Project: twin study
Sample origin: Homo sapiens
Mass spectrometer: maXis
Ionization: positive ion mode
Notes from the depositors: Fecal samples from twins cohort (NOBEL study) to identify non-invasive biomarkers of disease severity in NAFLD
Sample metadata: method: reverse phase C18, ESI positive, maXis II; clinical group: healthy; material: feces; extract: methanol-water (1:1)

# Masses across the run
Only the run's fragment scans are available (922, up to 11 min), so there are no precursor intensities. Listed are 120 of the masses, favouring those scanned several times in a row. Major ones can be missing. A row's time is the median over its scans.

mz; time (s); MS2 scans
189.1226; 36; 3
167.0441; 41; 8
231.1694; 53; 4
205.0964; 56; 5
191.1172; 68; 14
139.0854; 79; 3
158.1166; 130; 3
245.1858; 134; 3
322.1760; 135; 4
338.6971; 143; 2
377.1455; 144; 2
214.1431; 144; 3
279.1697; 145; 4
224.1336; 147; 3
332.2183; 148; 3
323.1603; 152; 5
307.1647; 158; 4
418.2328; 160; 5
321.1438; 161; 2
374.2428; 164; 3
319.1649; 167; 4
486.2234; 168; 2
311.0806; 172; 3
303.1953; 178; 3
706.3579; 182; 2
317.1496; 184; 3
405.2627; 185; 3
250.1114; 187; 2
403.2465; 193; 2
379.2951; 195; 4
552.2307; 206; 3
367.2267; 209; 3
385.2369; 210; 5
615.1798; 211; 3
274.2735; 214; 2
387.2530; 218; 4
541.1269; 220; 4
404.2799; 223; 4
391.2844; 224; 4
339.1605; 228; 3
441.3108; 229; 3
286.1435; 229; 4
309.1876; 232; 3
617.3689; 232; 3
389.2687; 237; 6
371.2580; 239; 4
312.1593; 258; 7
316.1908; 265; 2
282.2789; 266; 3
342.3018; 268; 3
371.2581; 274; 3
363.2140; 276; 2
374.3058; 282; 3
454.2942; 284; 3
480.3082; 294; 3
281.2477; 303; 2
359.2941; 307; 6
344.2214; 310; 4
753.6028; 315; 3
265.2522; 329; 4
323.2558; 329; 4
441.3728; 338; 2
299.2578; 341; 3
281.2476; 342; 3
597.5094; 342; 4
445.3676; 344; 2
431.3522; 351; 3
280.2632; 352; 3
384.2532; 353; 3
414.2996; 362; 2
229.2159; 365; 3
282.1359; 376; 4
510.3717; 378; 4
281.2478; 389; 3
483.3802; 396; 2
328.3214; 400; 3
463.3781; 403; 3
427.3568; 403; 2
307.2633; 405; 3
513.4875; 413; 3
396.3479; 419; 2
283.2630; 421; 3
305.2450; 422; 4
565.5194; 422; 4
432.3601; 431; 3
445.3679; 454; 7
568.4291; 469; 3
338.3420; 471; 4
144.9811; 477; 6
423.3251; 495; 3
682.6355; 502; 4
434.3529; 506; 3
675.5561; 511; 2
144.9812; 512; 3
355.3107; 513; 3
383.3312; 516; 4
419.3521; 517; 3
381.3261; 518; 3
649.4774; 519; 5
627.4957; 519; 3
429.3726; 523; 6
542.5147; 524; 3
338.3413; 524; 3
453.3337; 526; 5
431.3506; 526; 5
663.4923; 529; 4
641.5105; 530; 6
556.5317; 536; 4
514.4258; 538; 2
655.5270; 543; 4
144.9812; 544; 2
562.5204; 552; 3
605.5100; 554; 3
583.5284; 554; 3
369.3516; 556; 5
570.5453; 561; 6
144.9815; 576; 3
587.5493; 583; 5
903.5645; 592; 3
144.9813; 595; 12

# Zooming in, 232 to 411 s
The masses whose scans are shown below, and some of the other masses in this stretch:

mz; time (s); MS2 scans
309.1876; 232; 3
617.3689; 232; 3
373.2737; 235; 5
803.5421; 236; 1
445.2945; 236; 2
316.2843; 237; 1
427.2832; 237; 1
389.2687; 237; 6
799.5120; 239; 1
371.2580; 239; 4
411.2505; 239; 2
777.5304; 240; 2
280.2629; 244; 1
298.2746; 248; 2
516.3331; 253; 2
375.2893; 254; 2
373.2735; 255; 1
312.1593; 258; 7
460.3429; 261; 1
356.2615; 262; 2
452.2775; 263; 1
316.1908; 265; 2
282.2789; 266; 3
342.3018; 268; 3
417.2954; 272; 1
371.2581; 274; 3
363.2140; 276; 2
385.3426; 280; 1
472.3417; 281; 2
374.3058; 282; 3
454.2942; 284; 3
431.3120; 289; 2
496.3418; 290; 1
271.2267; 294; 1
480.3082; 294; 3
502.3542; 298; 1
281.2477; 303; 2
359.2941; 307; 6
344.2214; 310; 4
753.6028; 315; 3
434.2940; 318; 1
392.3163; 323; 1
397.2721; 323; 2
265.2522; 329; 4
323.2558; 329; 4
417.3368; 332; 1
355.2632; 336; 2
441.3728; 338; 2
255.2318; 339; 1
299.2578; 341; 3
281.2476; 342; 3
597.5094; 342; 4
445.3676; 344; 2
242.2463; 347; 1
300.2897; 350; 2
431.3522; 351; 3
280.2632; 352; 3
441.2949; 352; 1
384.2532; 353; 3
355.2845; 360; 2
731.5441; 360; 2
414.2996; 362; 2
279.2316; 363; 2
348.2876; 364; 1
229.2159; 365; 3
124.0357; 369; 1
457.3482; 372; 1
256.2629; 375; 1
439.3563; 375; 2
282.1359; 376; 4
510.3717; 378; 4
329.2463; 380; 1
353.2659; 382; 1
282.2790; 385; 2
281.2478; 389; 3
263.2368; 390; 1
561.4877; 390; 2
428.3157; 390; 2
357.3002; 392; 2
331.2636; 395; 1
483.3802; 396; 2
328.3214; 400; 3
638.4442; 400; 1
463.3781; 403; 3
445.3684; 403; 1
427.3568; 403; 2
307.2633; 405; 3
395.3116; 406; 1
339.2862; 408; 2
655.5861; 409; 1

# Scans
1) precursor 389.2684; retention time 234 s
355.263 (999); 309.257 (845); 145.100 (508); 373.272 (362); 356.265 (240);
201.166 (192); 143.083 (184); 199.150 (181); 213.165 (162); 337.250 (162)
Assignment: The ion is C24H37O4+.

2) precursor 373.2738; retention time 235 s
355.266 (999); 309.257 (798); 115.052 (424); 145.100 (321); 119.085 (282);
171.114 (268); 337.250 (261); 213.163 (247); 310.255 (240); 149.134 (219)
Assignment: The ion is C24H37O3+.

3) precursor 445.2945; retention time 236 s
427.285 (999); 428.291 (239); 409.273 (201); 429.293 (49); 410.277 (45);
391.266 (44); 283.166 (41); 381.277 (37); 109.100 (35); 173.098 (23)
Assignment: Best ion formula, uncertain: C27H41O5+. The call may need more than this one scan. (p = 0.62).
Assigned peaks: 409.273: C27H37O3+ loss of 2 H2O; 427.285: C27H39O4+ loss of H2O

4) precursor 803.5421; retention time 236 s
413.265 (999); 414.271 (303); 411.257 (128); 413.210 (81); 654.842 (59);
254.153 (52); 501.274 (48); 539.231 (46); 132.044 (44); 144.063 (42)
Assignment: The ion is C48H76NaO8+. (p = 0.99). Likely class: Steroids and steroid derivatives.
Assigned peaks: 413.210: C28H29O3+

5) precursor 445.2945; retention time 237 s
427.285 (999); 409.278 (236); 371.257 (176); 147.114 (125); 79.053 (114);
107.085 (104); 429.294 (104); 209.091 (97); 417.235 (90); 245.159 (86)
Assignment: The ion is C27H41O5+. A better scan would help confirm this.

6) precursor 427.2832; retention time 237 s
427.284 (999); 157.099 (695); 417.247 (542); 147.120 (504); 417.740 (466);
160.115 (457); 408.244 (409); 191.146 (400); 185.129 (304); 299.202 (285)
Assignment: No annotation.

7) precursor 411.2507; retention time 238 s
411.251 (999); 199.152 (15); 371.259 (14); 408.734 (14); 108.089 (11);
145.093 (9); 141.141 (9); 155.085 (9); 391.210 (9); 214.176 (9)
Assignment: Best ion formula, uncertain: C24H36NaO4+. A better scan would help confirm this.

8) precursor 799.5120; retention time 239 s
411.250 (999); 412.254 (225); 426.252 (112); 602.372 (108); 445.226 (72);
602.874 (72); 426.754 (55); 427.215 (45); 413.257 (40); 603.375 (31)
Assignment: The ion is C48H72NaO8+. (p = 0.99) Likely class: Steroids and steroid derivatives.

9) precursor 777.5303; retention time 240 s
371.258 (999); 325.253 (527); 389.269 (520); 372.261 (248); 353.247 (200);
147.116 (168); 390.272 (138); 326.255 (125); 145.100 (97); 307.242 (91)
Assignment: The ion is C48H73O8+. (p = 1.00). Likely class: Steroids and steroid derivatives.
Assigned peaks: 145.100: C11H13+; 147.116: C11H15+; 307.242: C23H31+; 325.253: C23H33O+; 353.247: C24H33O2+; 371.258: C24H35O3+; 389.269: C24H37O4+

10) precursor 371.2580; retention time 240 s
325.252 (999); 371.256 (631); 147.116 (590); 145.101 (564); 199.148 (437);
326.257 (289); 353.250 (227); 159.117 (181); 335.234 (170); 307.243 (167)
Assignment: The ion is C24H35O3+. (p = 1.00). Likely class: Steroids and steroid derivatives.
Assigned peaks: 145.101: C11H13+; 147.116: C11H15+; 159.117: C12H15+; 199.148: C15H19+; 325.252: C23H33O+ loss of CH2O2; 335.234: C24H31O+ loss of 2 H2O; 371.256: C24H35O3+ (precursor)

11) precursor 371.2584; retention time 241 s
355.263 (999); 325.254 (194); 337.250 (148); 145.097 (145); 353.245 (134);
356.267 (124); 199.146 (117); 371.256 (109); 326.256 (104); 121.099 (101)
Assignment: The ion is C24H35O3+.

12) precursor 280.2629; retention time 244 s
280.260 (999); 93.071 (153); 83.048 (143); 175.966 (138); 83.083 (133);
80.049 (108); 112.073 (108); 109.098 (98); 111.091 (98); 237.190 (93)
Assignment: Best ion formula, uncertain: C18H34NO+.

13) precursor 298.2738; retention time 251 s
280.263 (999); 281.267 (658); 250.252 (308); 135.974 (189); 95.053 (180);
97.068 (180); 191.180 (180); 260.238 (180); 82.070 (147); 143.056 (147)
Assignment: C18H36NO2+; most likely C18H35NO2 as [M+H]+. No structure assigned. Much of the strong signal is not assigned to this ion.

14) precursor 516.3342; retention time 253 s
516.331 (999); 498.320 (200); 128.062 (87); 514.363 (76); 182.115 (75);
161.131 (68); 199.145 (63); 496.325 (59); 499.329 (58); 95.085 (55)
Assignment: Best ion formula, uncertain: C30H46NO6+. A better scan would help confirm this.

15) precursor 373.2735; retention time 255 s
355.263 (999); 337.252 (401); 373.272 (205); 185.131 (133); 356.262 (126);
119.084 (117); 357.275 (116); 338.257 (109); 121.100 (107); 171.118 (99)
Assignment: The ion is C24H37O3+. A better scan would help confirm this. (p = 0.98).
Assigned peaks: 121.100: C9H13+; 185.131: C14H17+; 337.252: C24H33O+ loss of 2 H2O; 355.263: C24H35O2+ loss of H2O; 373.272: C24H37O3+ (precursor)

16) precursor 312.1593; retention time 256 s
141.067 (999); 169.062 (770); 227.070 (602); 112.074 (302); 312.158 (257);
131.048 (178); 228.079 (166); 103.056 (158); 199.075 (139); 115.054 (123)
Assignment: The ion is C19H22NO3+. A better scan would help confirm this. Much of the strong signal is not assigned to this ion.

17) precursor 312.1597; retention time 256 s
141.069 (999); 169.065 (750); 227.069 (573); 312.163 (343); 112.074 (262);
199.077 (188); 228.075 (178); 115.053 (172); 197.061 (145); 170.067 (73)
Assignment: The ion is C19H22NO3+. A better scan would help confirm this. (p = 0.98).
Assigned peaks: 115.053: C9H7+; 141.069: C11H9+; 169.065: C12H9O+; 227.069: C14H11O3+ loss of C5H11N

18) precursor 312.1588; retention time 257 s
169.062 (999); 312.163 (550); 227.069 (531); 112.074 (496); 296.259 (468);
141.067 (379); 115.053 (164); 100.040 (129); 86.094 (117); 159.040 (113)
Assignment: By mass alone: 100.040 C4H6NO2+.

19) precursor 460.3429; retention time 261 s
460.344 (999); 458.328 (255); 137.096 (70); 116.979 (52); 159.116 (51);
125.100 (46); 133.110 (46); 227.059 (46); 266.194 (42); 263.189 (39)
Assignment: By mass alone: 159.116 C12H15+.

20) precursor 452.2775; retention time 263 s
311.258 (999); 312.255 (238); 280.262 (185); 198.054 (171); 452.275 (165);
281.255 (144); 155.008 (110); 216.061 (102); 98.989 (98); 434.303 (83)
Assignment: [M+H]+ of LPE 16:1, C21H42NO7P (rule-based lipid annotation).
Assigned peaks: 280.262: C18H34NO+; 311.258: C19H35O3+; 452.275: C21H43NO7P+ (precursor)

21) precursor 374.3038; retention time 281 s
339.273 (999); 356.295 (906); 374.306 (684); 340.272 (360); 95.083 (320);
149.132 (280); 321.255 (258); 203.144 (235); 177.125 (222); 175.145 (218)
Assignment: The ion is C24H40NO2+. Much of the strong signal is not assigned to this ion.

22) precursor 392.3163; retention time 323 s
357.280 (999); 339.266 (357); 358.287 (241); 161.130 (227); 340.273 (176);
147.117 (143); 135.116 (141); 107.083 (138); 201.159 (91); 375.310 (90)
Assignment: The ion is C24H42NO3+. (p = 0.99). Likely class: Steroids and steroid derivatives.
Structure candidates for C24H41NO3 [M+H]+, most likely first: CC(CCC(=O)O)C1CCC2C3C(O)CC4CC(N)CCC4(C)C3CCC12C (0.12); none of these (0.88)
Assigned peaks: 135.116: C10H15+; 339.266: C24H35O+ loss of 2 H2O + NH3; 340.273: C24H36O+•; 357.280: C24H37O2+ loss of H2O + NH3; 358.287: C24H38O2+•

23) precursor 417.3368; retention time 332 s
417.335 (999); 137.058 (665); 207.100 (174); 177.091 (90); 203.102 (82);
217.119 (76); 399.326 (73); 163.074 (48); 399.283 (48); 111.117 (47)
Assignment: The ion is C27H45O3+. (p = 0.95).
Assigned peaks: 111.117: C8H15+; 137.058: C8H9O2+; 163.074: C10H11O2+; 177.091: C11H13O2+; 207.100: C12H15O3+; 399.326: C27H43O2+ loss of H2O; 417.335: C27H45O3+ (precursor)

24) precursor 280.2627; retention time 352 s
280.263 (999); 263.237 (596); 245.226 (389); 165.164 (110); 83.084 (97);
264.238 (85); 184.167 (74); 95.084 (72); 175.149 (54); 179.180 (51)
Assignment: The ion is C18H34NO+. (p = 0.99).
Assigned peaks: 165.164: C12H21+; 245.226: C18H29+ loss of H2O + NH3; 263.237: C18H31O+ loss of NH3; 280.263: C18H34NO+ (precursor)

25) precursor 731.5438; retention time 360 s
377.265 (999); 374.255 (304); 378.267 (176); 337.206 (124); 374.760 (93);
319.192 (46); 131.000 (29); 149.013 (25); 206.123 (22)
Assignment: The ion is C42H76NaO8+. (p = 0.99)

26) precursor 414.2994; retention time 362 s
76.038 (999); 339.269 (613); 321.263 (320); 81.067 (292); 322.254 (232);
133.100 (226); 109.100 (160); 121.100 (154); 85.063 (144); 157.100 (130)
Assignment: The ion is C26H40NO3+. A better scan would help confirm this.

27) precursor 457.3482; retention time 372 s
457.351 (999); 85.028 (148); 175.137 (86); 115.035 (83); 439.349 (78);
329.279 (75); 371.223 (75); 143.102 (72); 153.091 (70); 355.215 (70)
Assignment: By mass alone: 85.028 C4H5O2+.

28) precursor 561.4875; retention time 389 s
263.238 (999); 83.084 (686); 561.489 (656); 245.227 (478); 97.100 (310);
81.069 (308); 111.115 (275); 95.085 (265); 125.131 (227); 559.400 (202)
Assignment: The ion is C36H65O4+. A better scan would help confirm this.

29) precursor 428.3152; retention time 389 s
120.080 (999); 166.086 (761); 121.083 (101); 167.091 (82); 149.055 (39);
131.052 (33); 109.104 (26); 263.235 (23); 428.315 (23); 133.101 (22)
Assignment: FA 18:2 amide of phenylalanine, C27H41NO3, [M+H]+ (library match). The chain is known only by its carbons and double bonds. (N-acyl amide).
Assigned peaks: 120.080: C8H10N+; 133.101: C10H13+; 166.086: C9H12NO2+; 263.235: C18H31O+; 428.315: C27H42NO3+ (precursor)

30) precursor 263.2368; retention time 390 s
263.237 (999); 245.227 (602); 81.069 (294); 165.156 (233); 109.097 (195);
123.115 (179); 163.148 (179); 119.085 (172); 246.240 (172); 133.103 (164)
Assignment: The ion is C18H31O+. Possibly formed in the source.

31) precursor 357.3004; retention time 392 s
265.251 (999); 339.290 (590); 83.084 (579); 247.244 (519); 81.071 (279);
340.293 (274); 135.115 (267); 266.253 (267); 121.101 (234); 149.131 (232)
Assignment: C21H41O4+; most likely C21H40O4 as [M+H]+. No structure assigned. (p = 0.95). Likely class: Glycerolipids.
Assigned peaks: 83.084: C6H11+; 121.101: C9H13+; 135.115: C10H15+; 265.251: C18H33O+ loss of C3H8O3; 339.290: C21H39O3+ loss of H2O

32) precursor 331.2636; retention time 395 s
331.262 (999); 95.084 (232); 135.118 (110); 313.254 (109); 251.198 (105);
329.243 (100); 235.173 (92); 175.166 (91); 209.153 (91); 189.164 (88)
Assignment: The ion is C22H35O2+. A better scan would help confirm this.

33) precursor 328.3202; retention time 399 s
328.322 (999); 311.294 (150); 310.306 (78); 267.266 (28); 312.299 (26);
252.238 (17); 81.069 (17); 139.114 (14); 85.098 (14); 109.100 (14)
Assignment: The ion is C20H42NO2+. (p = 1.00).
Assigned peaks: 81.069: C6H9+; 109.100: C8H13+; 267.266: C18H35O+ loss of C2H7NO; 311.294: C20H39O2+ loss of NH3; 328.322: C20H42NO2+ (precursor)

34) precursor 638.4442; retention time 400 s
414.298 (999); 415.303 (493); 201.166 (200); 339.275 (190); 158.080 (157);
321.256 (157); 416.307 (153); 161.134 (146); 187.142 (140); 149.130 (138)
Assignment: Best ion formula, uncertain: C39H60NO6+. A better scan would help confirm this. (p = 0.73).
Assigned peaks: 158.080: C7H12NO3+; 321.256: C24H33+; 414.298: C26H40NO3+

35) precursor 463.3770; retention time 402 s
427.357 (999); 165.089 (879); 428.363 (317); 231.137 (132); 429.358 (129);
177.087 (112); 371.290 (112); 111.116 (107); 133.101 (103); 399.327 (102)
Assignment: Tentatively Cc1c(C)c2c(c(C)c1O)CCC(C)(CCCC(C)CCCC(C)(O)CCCC(C)(C)O)O2 or a related isomer (C29H50O4, [M+H]+).

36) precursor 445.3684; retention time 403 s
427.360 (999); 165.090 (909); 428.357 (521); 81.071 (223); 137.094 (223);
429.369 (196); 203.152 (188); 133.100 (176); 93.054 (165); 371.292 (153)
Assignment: Appears at about the same time as scan 35, and the two masses fit one molecule, C29H50O4, as [M+H]+ there and [M+H-H2O]+ here. The ion is then C29H49O3+.

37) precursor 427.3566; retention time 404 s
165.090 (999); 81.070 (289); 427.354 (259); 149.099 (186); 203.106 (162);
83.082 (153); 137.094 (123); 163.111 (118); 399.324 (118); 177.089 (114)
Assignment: Comes out with scan 35, and together they fit one molecule, C29H50O4, as [M+H]+ there and [M+H-2H2O]+ here. That would make the ion C29H47O2+.
Structure candidates for C29H46O2 [M+H]+, most likely first: CC(C)=CCCC(C)=CCCC(C)CCCC1(C)CCc2c(C)c(O)c(C)c(C)c2O1 (0.14); Cc1c(C)c2c(c(C)c1O)CCC(C)(CCCC(C)CC=CC(C)C=CCC(C)C)O2 (0.10); CC(C)=CCCC(C)CCCC(C)=CCCC1(C)CCc2c(C)c(O)c(C)c(C)c2O1 (in silico) (0.03); none of these (0.73)
Assigned peaks: 81.070: C6H9+; 163.111: C11H15O+; 165.090: C10H13O2+; 177.089: C11H13O2+; 203.106: C13H15O2+; 399.324: C27H43O2+ loss of C2H4

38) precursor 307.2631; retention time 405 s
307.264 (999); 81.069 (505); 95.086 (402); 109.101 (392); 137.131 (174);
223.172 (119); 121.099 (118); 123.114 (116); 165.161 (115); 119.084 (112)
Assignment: A weak lead: FA 20:3, C20H34O2, [M+H]+. A better scan would help confirm this. (p = 0.52).
Assigned peaks: 81.069: C6H9+; 95.086: C7H11+; 109.101: C8H13+; 307.264: C20H35O2+ (precursor)

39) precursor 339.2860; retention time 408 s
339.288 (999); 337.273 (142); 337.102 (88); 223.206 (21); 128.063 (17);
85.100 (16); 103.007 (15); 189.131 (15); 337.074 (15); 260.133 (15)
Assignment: The ion is C19H40NaO3+. Another ion of the same compound would help confirm this.

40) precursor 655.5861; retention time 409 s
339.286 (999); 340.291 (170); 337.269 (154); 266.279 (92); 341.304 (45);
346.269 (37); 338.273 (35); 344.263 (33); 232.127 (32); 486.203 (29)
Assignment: The ion is C38H80NaO6+. (p = 0.91).
Assigned peaks: 341.304: C21H41O3+

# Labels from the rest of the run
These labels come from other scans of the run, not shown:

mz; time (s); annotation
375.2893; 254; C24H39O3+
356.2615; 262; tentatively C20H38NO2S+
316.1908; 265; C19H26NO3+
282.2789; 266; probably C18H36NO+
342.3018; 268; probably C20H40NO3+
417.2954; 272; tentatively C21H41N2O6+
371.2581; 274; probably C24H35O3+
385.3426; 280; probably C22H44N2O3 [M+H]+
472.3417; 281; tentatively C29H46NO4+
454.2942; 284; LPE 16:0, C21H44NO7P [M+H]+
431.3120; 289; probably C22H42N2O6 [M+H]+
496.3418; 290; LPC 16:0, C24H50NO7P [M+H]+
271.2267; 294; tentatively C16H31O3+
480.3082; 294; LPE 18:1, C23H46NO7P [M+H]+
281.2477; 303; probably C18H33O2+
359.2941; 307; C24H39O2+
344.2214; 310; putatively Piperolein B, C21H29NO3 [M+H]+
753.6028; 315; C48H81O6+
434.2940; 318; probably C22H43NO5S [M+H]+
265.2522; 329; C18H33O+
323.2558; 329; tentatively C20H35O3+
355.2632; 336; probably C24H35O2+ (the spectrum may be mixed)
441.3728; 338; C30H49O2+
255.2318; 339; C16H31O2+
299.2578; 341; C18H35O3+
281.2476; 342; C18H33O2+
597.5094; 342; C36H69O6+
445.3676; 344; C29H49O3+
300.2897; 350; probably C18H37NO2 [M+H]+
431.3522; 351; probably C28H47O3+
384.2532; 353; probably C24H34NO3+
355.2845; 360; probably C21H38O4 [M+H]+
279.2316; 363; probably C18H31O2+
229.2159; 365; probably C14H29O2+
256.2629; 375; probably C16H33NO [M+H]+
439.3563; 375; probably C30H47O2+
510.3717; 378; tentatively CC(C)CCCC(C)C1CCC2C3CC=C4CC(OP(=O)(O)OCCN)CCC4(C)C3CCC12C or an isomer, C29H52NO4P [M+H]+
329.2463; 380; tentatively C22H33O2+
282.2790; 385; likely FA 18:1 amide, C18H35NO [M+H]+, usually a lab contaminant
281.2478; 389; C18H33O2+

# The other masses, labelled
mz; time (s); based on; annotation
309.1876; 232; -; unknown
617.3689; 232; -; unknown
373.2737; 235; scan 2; probably C24H37O3+
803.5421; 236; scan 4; C48H76NaO8+
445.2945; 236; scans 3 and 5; tentatively C27H41O5+
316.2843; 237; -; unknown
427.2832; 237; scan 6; unknown
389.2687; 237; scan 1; probably C24H37O4+
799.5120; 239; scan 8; C48H72NaO8+
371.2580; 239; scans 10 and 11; C24H35O3+
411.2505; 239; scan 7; tentatively C24H36NaO4+
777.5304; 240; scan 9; C48H73O8+
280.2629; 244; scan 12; tentatively C18H34NO+
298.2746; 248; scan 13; probably C18H35NO2 [M+H]+ (the spectrum may be mixed)
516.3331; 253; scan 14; tentatively C30H46NO6+
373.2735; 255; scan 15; probably C24H37O3+
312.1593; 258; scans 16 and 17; probably C19H22NO3+ (the spectrum may be mixed)
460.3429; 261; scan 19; unknown
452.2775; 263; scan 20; LPE 16:1, C21H42NO7P [M+H]+
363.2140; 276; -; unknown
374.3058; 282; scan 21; probably C24H40NO2+ (the spectrum may be mixed)
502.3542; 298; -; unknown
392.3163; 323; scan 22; C24H42NO3+
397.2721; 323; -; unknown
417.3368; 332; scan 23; C27H45O3+
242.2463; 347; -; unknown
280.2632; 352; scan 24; C18H34NO+
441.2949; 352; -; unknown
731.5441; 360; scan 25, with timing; probably [2M+Na]+ of the molecule that gives 355.2845 (C21H38O4)
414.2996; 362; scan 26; probably C26H40NO3+
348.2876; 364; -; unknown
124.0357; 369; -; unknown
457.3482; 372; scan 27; unknown
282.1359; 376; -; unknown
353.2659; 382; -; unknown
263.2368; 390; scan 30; probably C18H31O+
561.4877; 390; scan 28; probably C36H65O4+
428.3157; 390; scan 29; putatively FA 18:2 amide of phenylalanine, C27H41NO3 [M+H]+
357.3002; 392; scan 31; probably C21H40O4 [M+H]+
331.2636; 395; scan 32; probably C22H35O2+
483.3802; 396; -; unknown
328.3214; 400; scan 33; C20H42NO2+
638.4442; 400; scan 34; tentatively C39H60NO6+
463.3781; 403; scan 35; tentatively Cc1c(C)c2c(c(C)c1O)CCC(C)(CCCC(C)CCCC(C)(O)CCCC(C)(C)O)O2 or an isomer, C29H50O4 [M+H]+
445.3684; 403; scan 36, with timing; probably [M+H-H2O]+ of the molecule that gives 463.3781 (C29H50O4)
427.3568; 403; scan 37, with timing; probably [M+H-2H2O]+ of the molecule that gives 463.3781 (C29H50O4)
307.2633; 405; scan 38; tentatively FA 20:3, C20H34O2 [M+H]+
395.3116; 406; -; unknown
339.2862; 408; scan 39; probably C19H40NaO3+
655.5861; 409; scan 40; C38H80NaO6+

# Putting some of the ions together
- At 360 s, 2 masses probably come from one molecule, C21H38O4: 355.2845 [M+H]+ and 731.5441 [2M+Na]+.
- At 403 s, 3 masses probably come from one molecule, tentatively Cc1c(C)c2c(c(C)c1O)CCC(C)(CCCC(C)CCCC(C)(O)CCCC(C)(C)O)O2 or an isomer (C29H50O4): 463.3781 [M+H]+, 445.3684 [M+H-H2O]+ and 427.3568 [M+H-2H2O]+.